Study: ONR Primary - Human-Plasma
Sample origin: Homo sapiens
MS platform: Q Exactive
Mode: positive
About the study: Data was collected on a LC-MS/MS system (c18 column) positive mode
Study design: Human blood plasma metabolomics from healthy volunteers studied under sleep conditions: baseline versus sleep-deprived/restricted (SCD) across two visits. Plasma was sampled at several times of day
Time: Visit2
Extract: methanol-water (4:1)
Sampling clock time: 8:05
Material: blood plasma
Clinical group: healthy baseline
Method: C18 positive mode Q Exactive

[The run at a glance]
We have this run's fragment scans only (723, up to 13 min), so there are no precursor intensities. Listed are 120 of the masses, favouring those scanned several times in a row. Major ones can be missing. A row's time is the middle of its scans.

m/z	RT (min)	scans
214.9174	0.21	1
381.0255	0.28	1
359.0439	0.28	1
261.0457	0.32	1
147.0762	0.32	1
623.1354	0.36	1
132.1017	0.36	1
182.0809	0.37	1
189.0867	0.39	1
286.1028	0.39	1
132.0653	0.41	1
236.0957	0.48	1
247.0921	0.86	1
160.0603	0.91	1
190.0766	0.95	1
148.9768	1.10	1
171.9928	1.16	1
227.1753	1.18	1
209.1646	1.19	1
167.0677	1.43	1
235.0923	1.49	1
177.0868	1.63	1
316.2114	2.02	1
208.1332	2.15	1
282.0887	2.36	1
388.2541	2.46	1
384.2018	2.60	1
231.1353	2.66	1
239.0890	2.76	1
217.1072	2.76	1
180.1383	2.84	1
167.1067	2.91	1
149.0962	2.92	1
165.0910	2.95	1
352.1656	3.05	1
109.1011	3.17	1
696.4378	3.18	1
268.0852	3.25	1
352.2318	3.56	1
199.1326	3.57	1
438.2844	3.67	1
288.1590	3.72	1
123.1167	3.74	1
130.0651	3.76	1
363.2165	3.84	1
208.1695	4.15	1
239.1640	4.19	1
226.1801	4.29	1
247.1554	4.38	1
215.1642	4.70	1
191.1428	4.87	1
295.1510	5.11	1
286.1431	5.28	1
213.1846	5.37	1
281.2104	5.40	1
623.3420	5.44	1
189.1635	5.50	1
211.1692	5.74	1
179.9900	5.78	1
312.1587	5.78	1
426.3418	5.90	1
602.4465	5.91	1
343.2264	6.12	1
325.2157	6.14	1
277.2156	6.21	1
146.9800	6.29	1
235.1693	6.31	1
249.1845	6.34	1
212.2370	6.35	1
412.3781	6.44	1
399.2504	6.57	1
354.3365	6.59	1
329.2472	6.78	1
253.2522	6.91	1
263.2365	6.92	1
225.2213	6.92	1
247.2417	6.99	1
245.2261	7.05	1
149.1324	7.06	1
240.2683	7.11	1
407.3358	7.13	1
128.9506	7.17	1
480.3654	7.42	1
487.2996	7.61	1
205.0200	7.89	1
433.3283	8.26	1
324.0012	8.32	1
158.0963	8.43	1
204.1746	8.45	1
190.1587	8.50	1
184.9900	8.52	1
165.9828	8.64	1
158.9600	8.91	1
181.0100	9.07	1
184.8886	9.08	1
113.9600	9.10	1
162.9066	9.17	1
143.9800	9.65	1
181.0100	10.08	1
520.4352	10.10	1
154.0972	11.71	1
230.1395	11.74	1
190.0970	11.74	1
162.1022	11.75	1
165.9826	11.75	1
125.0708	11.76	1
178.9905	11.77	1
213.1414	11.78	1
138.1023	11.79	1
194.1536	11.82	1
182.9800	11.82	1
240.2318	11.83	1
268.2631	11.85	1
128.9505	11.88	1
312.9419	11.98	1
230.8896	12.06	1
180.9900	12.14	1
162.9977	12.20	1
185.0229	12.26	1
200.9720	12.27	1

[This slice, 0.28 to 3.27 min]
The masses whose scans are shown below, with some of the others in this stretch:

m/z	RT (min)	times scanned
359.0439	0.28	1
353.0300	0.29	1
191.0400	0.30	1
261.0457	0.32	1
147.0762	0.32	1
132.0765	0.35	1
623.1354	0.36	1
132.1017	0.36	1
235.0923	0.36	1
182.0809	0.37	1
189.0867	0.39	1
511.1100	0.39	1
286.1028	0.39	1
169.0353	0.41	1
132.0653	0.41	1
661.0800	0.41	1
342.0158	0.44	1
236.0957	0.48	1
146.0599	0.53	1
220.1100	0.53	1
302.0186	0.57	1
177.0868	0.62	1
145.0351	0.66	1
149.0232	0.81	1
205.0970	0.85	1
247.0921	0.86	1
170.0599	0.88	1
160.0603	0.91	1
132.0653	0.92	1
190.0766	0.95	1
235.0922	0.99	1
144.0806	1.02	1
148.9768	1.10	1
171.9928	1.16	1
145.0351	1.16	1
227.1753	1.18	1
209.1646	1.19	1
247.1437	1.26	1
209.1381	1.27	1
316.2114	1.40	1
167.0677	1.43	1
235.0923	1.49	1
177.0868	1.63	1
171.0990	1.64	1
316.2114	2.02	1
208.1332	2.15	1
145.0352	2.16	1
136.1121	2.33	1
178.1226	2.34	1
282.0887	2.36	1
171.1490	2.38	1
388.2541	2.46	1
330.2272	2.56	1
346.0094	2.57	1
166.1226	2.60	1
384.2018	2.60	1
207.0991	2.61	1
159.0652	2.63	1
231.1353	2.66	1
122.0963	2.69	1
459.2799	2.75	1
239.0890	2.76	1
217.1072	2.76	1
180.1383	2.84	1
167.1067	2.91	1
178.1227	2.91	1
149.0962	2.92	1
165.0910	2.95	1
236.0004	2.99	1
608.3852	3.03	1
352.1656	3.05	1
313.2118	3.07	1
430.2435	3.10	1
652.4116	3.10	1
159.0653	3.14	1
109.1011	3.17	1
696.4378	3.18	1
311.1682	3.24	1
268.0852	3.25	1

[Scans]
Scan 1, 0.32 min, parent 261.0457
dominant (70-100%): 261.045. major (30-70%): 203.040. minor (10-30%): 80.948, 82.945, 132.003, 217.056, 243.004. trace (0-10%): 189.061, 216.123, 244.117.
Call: Precursor loses CO2 to 217.056, C5H7NO3 to 132.003.

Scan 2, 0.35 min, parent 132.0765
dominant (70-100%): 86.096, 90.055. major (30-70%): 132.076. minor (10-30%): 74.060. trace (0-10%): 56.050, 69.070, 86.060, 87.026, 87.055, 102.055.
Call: Likely Creatine, CN(CC(=O)O)C(=N)N (C4H9N3O2, [M+H]+). (p = 0.87). Likely class: Carboxylic acids and derivatives.
Peaks: 56.050: C3H6N+ (CH4N2O2 lost); 74.060: C3H8NO+ (CH2N2O lost); 90.055: C3H8NO2+ (CH2N2 lost); 132.076: C4H10N3O2+ (precursor)
Candidates for C4H9N3O2 [M+H]+, with the chance of each: 87% Creatine, CN(CC(=O)O)C(=N)N; 13% something else

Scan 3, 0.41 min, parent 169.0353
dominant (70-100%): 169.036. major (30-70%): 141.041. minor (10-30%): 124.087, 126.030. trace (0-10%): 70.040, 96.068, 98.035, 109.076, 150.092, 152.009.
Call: Likely Uric acid, O=c1[nH]c(=O)c2[nH]c(O)nc2[nH]1 (C5H4N4O3, [M+H]+). (p = 0.87). Likely class: Imidazopyrimidines.
Peaks: 98.035: C3H4N3O+ (C2HNO2 lost); 126.030: C4H4N3O2+ (HNCO lost); 141.041: C4H5N4O2+ (CO lost); 169.036: C5H5N4O3+ (precursor)
Candidates for C5H4N4O3 [M+H]+, with the chance of each: 87% Uric acid, O=c1[nH]c(=O)c2[nH]c(O)nc2[nH]1; 4% 2,4-dihydro-1H-pyrazolo[4,3-d]pyrimidine-3,5,7-trione, O=c1[nH]c(=O)c2[nH][nH]c(=O)c2[nH]1; 9% something else

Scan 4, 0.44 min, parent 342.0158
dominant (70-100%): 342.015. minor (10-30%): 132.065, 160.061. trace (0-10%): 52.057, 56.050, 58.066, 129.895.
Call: By mass alone: 132.065 C5H10NO3+, 58.066 C3H8N+, 56.050 C3H6N+.

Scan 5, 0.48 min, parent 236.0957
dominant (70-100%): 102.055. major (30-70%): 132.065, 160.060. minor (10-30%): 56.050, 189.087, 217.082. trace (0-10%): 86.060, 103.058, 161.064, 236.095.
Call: Tentatively Ethylenediaminetriacetic acid, O=C(O)CNCCN(CC(=O)O)CC(=O)O (C8H14N2O6, [M+H]+). (p = 0.66) Likely class: Carboxylic acids and derivatives. The selected precursor is its M+1 isotope peak.

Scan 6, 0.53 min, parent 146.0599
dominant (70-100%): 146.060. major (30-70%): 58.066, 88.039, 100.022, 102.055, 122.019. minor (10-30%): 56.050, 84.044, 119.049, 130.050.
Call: Best ion formula, uncertain: C9H8NO+.

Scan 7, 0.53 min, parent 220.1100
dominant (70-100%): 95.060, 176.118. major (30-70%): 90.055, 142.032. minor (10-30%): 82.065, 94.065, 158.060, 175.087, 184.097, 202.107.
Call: By mass alone: 94.065 C6H8N+, 90.055 C3H8NO2+, 82.065 C5H8N+.

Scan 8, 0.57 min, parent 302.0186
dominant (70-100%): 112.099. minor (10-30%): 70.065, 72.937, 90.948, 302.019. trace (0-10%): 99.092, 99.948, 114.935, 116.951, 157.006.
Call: By mass alone: 99.092 C5H11N2+, 70.065 C4H8N+. Possible markers: 70.065 (proline immonium).

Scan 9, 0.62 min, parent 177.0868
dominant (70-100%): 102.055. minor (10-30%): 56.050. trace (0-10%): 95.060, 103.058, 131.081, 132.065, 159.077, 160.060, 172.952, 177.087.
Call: Likely Ethylenediaminediacetic acid, O=C(O)CNCCNCC(=O)O (C6H12N2O4, [M+H]+). (p = 0.72).
Peaks: 56.050: C3H6N+; 95.060: C5H7N2+; 102.055: C4H8NO2+ (piece *CCNCC(=O)O); 131.081: C5H11N2O2+ (CH2O2 lost); 132.065: C5H10NO3+ (CH3NO lost); 160.060: C6H10NO4+ (NH3 lost); 177.087: C6H13N2O4+ (precursor)
Candidates for C6H12N2O4 [M+H]+, with the chance of each: 72% Ethylenediaminediacetic acid, O=C(O)CNCCNCC(=O)O; 11% 2-[2-aminoethyl(carboxymethyl)amino]acetic acid, NCCN(CC(=O)O)CC(=O)O; 17% something else

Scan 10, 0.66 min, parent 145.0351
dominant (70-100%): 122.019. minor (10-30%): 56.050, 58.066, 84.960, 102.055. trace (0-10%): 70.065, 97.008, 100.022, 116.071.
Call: Unassigned.

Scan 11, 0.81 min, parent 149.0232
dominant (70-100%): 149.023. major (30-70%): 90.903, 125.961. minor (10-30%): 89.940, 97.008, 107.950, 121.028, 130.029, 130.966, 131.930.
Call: Likely inorganic or metal-containing ion. (p = 0.80)

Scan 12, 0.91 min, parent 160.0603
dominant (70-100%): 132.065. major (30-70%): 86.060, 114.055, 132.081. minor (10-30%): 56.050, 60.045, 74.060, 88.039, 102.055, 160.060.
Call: The ion is C6H10NO4+. (p = 0.99). Likely class: Carboxylic acids and derivatives.
Peaks: 56.050: C3H6N+; 60.045: C2H6NO+; 74.060: C3H8NO+ (C3H2O3 lost); 86.060: C4H8NO+ (C2H2O3 lost); 88.039: C3H6NO2+ (C3H4O2 lost); 102.055: C4H8NO2+ (C2H2O2 lost); 114.055: C5H8NO2+ (CH2O2 lost); 132.065: C5H10NO3+ (CO lost); 160.060: C6H10NO4+ (precursor)
Candidates, with the chance of each: 24% N-(2-hydroxyethyl)iminodiacetic acid, O=C(O)CN(CCO)CC(=O)O as [M+H-H2O]+; 14% 2-(2-oxomorpholin-4-yl)acetic acid, O=C(O)CN1CCOC(=O)C1 as [M+H]+; 3% 4-(2-hydroxyethyl)morpholine-2,5-dione, O=C1CN(CCO)C(=O)CO1 as [M+H]+; 3% O=C1CN(CCO)CC(=O)O1 as [M+H]+ (in silico); 56% something else

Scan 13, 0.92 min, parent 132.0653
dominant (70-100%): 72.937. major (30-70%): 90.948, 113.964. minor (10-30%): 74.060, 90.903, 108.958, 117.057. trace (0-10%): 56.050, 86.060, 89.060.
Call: The ion is C5H10NO3+. A better scan would help confirm this. Much of the strong signal is not assigned to this ion.

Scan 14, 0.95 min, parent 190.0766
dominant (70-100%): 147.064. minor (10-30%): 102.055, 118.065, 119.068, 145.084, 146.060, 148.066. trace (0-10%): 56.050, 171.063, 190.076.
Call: Likely siloxane background ion. (p = 0.95)

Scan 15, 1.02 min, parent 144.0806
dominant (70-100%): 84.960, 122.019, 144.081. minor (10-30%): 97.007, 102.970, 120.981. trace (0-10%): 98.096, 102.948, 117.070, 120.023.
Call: Best ion formula, uncertain: C10H10N+. Possibly formed in the source. Much of the strong signal is not assigned to this ion.

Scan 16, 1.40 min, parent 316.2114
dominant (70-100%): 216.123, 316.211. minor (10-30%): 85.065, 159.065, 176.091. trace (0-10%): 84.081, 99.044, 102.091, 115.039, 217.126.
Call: Tentatively COC(=O)CCC(=O)OCCN1C(C)(C)CC(O)CC1(C)C (C16H29NO5, [M+H]+). (p = 0.65).
Peaks: 84.081: C5H10N+; 85.065: C5H9O+; 159.065: C7H11O4+; 176.091: C7H14NO4+; 216.123: C10H18NO4+; 316.211: C16H30NO5+ (precursor)
Candidates for C16H29NO5 [M+H]+, with the chance of each: 65% COC(=O)CCC(=O)OCCN1C(C)(C)CC(O)CC1(C)C; 6% C=C(CC(=O)OC)OOCCN1C(C)(C)CC(O)CC1(C)C; 3% COC(=O)CCC(=O)OCCN1C(C)(C)CCC(O)C1(C)C; 26% something else

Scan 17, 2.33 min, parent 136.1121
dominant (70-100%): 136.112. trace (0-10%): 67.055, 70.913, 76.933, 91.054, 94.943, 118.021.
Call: The ion is C9H14N+.

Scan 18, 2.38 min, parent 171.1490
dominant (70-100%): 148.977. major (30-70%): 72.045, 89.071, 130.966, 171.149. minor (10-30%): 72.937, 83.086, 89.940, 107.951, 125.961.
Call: Best ion formula, uncertain: C9H19N2O+. Much of the strong signal is not assigned to this ion.

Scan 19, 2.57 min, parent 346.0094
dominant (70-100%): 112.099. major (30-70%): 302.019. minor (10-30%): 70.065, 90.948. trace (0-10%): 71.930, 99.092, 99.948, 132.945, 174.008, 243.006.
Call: Reads as iron adduct ion (FeC10H14N2O8+). (p = 0.67)

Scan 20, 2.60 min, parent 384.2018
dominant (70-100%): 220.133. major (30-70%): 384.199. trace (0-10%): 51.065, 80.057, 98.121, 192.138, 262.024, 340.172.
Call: Best ion formula, uncertain: C19H30NO7+. A better scan would help confirm this. (p = 0.82).
Peaks: 192.138: C12H18NO+; 220.133: C13H18NO2+; 384.199: C19H30NO7+ (precursor)

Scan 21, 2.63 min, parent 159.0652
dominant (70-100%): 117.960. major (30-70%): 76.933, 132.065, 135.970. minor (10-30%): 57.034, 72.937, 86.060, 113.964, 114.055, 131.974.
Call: By mass alone: 114.055 C5H8NO2+, 86.060 C4H8NO+, 57.034 C3H5O+.

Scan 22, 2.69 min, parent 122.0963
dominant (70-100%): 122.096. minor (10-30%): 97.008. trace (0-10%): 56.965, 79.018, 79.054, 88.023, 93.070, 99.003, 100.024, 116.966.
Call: The ion is C8H12N+.

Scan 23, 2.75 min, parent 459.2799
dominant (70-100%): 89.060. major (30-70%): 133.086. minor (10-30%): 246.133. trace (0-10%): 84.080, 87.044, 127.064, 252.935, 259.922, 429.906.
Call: Likely decaethylene glycol, OCCOCCOCCOCCOCCOCCOCCOCCOCCOCCO (C20H42O11, [M+H]+). (p = 0.89). Likely class: Organooxygen compounds.
Peaks: 87.044: C4H7O2+; 89.060: C4H9O2+ (piece *CCOCCO); 133.086: C6H13O3+ (piece *CCOCCOCCO)
Candidates for C20H42O11 [M+H]+, with the chance of each: 89% decaethylene glycol, OCCOCCOCCOCCOCCOCCOCCOCCOCCOCCO; 11% something else

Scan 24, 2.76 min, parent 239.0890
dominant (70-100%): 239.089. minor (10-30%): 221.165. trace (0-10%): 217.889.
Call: Best ion formula, uncertain: C10H16NaO5+. This ion alone may not settle the call.

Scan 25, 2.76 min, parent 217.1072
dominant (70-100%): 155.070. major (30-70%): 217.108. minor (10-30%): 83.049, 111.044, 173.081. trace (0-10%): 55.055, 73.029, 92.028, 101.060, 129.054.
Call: Ion C10H17O5+, likely [M+H]+ of C10H16O5; structure open. (p = 0.81).
Peaks: 55.055: C4H7+; 73.029: C3H5O2+; 83.049: C5H7O+; 101.060: C5H9O2+; 111.044: C6H7O2+; 129.054: C6H9O3+ (C4H8O2 lost); 155.070: C8H11O3+ (C2H6O2 lost); 173.081: C8H13O4+ (C2H4O lost); 217.108: C10H17O5+ (precursor)

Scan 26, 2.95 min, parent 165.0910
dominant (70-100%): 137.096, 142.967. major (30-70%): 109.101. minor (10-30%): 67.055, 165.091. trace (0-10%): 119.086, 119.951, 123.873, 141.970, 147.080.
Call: Tentatively Duroquinone, CC1=C(C)C(=O)C(C)=C(C)C1=O (C10H12O2, [M+H]+). (p = 0.66). Likely class: Organooxygen compounds.
Peaks: 67.055: C5H7+ (C5H6O2 lost); 109.101: C8H13+ (C2O2 lost); 137.096: C9H13O+ (CO lost); 165.091: C10H13O2+ (precursor)
Candidates for C10H12O2 [M+H]+, with the chance of each: 66% Duroquinone, CC1=C(C)C(=O)C(C)=C(C)C1=O; 34% something else

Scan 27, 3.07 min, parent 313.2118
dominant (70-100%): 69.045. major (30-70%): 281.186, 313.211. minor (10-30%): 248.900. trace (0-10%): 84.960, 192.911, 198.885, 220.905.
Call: Precursor loses CH4O to 281.186. By mass alone: 69.045 C3H5N2+. Candidate ion formulas, none certain: C16H29N2O4+, score 0.46.

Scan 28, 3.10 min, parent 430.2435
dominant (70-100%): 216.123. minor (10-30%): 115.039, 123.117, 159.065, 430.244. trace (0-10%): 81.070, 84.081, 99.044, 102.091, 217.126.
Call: Likely COC(=O)CCC(=O)OCCN1C(C)(C)CC(OC(=O)CCC(=O)OC)CC1(C)C (C21H35NO8, [M+H]+). (p = 0.78).
Peaks: 81.070: C6H9+; 84.081: C5H10N+ tetrahydropyridinium (piperidine type); 99.044: C5H7O2+; 102.091: C5H12NO+; 115.039: C5H7O3+ (piece *C(=O)CCC(=O)OC); 123.117: C9H15+; 159.065: C7H11O4+ (piece *CCOC(=O)CCC(=O)OC); 216.123: C10H18NO4+; 430.244: C21H36NO8+ (precursor)
Candidates for C21H35NO8 [M+H]+, with the chance of each: 78% COC(=O)CCC(=O)OCCN1C(C)(C)CC(OC(=O)CCC(=O)OC)CC1(C)C; 22% something else

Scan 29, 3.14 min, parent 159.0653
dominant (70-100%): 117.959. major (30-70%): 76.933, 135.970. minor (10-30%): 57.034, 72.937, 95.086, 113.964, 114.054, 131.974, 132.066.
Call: Likely inorganic or metal-containing ion. A better scan would help confirm this. (p = 0.78)

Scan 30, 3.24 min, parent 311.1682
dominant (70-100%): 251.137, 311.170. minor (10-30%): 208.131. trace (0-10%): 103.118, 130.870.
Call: Best ion formula, uncertain: C12H24N4NaO4+. (p = 0.59). Likely class: Carboxylic acids and derivatives.
Peaks: 208.131: C10H19NNaO2+; 251.137: C11H20N2NaO3+ (CH4N2O lost); 311.170: C12H24N4NaO4+ (precursor)

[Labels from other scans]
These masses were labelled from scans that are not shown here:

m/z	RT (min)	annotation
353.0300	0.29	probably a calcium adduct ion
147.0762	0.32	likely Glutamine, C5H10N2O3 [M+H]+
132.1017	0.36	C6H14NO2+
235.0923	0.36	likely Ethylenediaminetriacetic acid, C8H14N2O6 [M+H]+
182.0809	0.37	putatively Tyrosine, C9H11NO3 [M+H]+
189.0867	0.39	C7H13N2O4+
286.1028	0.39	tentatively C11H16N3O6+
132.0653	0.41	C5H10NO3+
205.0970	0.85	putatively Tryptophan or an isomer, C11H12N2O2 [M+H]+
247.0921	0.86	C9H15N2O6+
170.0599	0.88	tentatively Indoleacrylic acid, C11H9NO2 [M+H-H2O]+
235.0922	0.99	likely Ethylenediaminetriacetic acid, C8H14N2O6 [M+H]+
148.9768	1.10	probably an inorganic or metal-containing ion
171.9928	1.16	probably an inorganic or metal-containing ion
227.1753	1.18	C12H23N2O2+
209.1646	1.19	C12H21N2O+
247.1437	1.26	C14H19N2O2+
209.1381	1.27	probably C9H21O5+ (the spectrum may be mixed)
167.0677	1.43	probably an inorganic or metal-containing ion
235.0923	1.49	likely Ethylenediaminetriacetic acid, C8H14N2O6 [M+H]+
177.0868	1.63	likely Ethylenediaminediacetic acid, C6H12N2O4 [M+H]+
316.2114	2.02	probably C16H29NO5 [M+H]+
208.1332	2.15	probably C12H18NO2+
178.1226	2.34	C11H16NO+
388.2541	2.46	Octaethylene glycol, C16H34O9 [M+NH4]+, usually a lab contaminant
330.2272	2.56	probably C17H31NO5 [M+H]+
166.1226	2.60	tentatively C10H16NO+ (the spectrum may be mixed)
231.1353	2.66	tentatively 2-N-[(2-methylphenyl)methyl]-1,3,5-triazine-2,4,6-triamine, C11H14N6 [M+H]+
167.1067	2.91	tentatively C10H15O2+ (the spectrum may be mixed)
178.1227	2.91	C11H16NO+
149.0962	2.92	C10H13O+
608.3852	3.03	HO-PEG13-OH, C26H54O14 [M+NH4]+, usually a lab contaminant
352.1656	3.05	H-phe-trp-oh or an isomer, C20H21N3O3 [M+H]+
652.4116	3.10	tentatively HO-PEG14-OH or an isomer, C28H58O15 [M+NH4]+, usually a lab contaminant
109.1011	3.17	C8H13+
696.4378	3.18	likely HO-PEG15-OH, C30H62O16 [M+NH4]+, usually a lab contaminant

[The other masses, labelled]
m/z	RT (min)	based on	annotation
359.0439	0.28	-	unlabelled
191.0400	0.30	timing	probably [M+2Na-H]+ of the molecule that gives 147.0762 (likely Glutamine)
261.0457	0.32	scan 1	unlabelled
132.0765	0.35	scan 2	likely Creatine, C4H9N3O2 [M+H]+
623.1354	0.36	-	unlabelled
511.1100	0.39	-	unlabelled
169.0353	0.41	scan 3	likely Uric acid, C5H4N4O3 [M+H]+
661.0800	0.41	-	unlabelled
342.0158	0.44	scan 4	unlabelled
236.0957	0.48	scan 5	perhaps an isotope peak of C8H15N2O6+
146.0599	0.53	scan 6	tentatively C9H8NO+
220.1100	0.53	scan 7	unlabelled
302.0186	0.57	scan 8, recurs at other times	unlabelled (perhaps background, or a peak's tail)
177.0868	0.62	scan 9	likely Ethylenediaminediacetic acid, C6H12N2O4 [M+H]+
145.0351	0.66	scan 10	unlabelled
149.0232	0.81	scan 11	probably an inorganic or metal-containing ion
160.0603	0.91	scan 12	C6H10NO4+
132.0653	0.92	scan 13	probably C5H10NO3+ (the spectrum may be mixed)
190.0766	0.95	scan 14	probably a siloxane background ion
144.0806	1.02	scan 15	tentatively C10H10N+ (the spectrum may be mixed)
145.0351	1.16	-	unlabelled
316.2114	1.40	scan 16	tentatively COC(=O)CCC(=O)OCCN1C(C)(C)CC(O)CC1(C)C, C16H29NO5 [M+H]+, usually a lab contaminant
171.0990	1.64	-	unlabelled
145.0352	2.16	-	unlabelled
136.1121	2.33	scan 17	probably C9H14N+
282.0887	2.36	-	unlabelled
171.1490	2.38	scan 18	tentatively C9H19N2O+ (the spectrum may be mixed)
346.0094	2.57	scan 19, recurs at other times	probably an iron adduct ion (perhaps background, or a peak's tail)
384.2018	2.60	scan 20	tentatively C19H30NO7+
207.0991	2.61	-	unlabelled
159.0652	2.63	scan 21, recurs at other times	unlabelled (perhaps background, or a peak's tail)
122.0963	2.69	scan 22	probably C8H12N+
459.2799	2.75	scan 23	likely decaethylene glycol, C20H42O11 [M+H]+, usually a lab contaminant
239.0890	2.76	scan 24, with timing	probably [M+Na]+ of the molecule that gives 217.1072 (C10H16O5)
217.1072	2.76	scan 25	probably C10H16O5 [M+H]+
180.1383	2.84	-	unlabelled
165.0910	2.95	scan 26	tentatively Duroquinone, C10H12O2 [M+H]+
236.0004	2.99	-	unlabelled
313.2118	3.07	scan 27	unlabelled
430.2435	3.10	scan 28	likely COC(=O)CCC(=O)OCCN1C(C)(C)CC(OC(=O)CCC(=O)OC)CC1(C)C, C21H35NO8 [M+H]+, usually a lab contaminant
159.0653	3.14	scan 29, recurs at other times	probably an inorganic or metal-containing ion (perhaps background, or a peak's tail)
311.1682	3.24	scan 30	tentatively C12H24N4NaO4+
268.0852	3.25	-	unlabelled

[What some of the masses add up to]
- At 0.32 min, 2 masses probably come from one molecule, likely Glutamine (C5H10N2O3): 147.0762 [M+H]+ and 191.0400 [M+2Na-H]+.
- At 2.76 min, 2 masses probably come from one molecule, C10H16O5: 217.1072 [M+H]+ and 239.0890 [M+Na]+.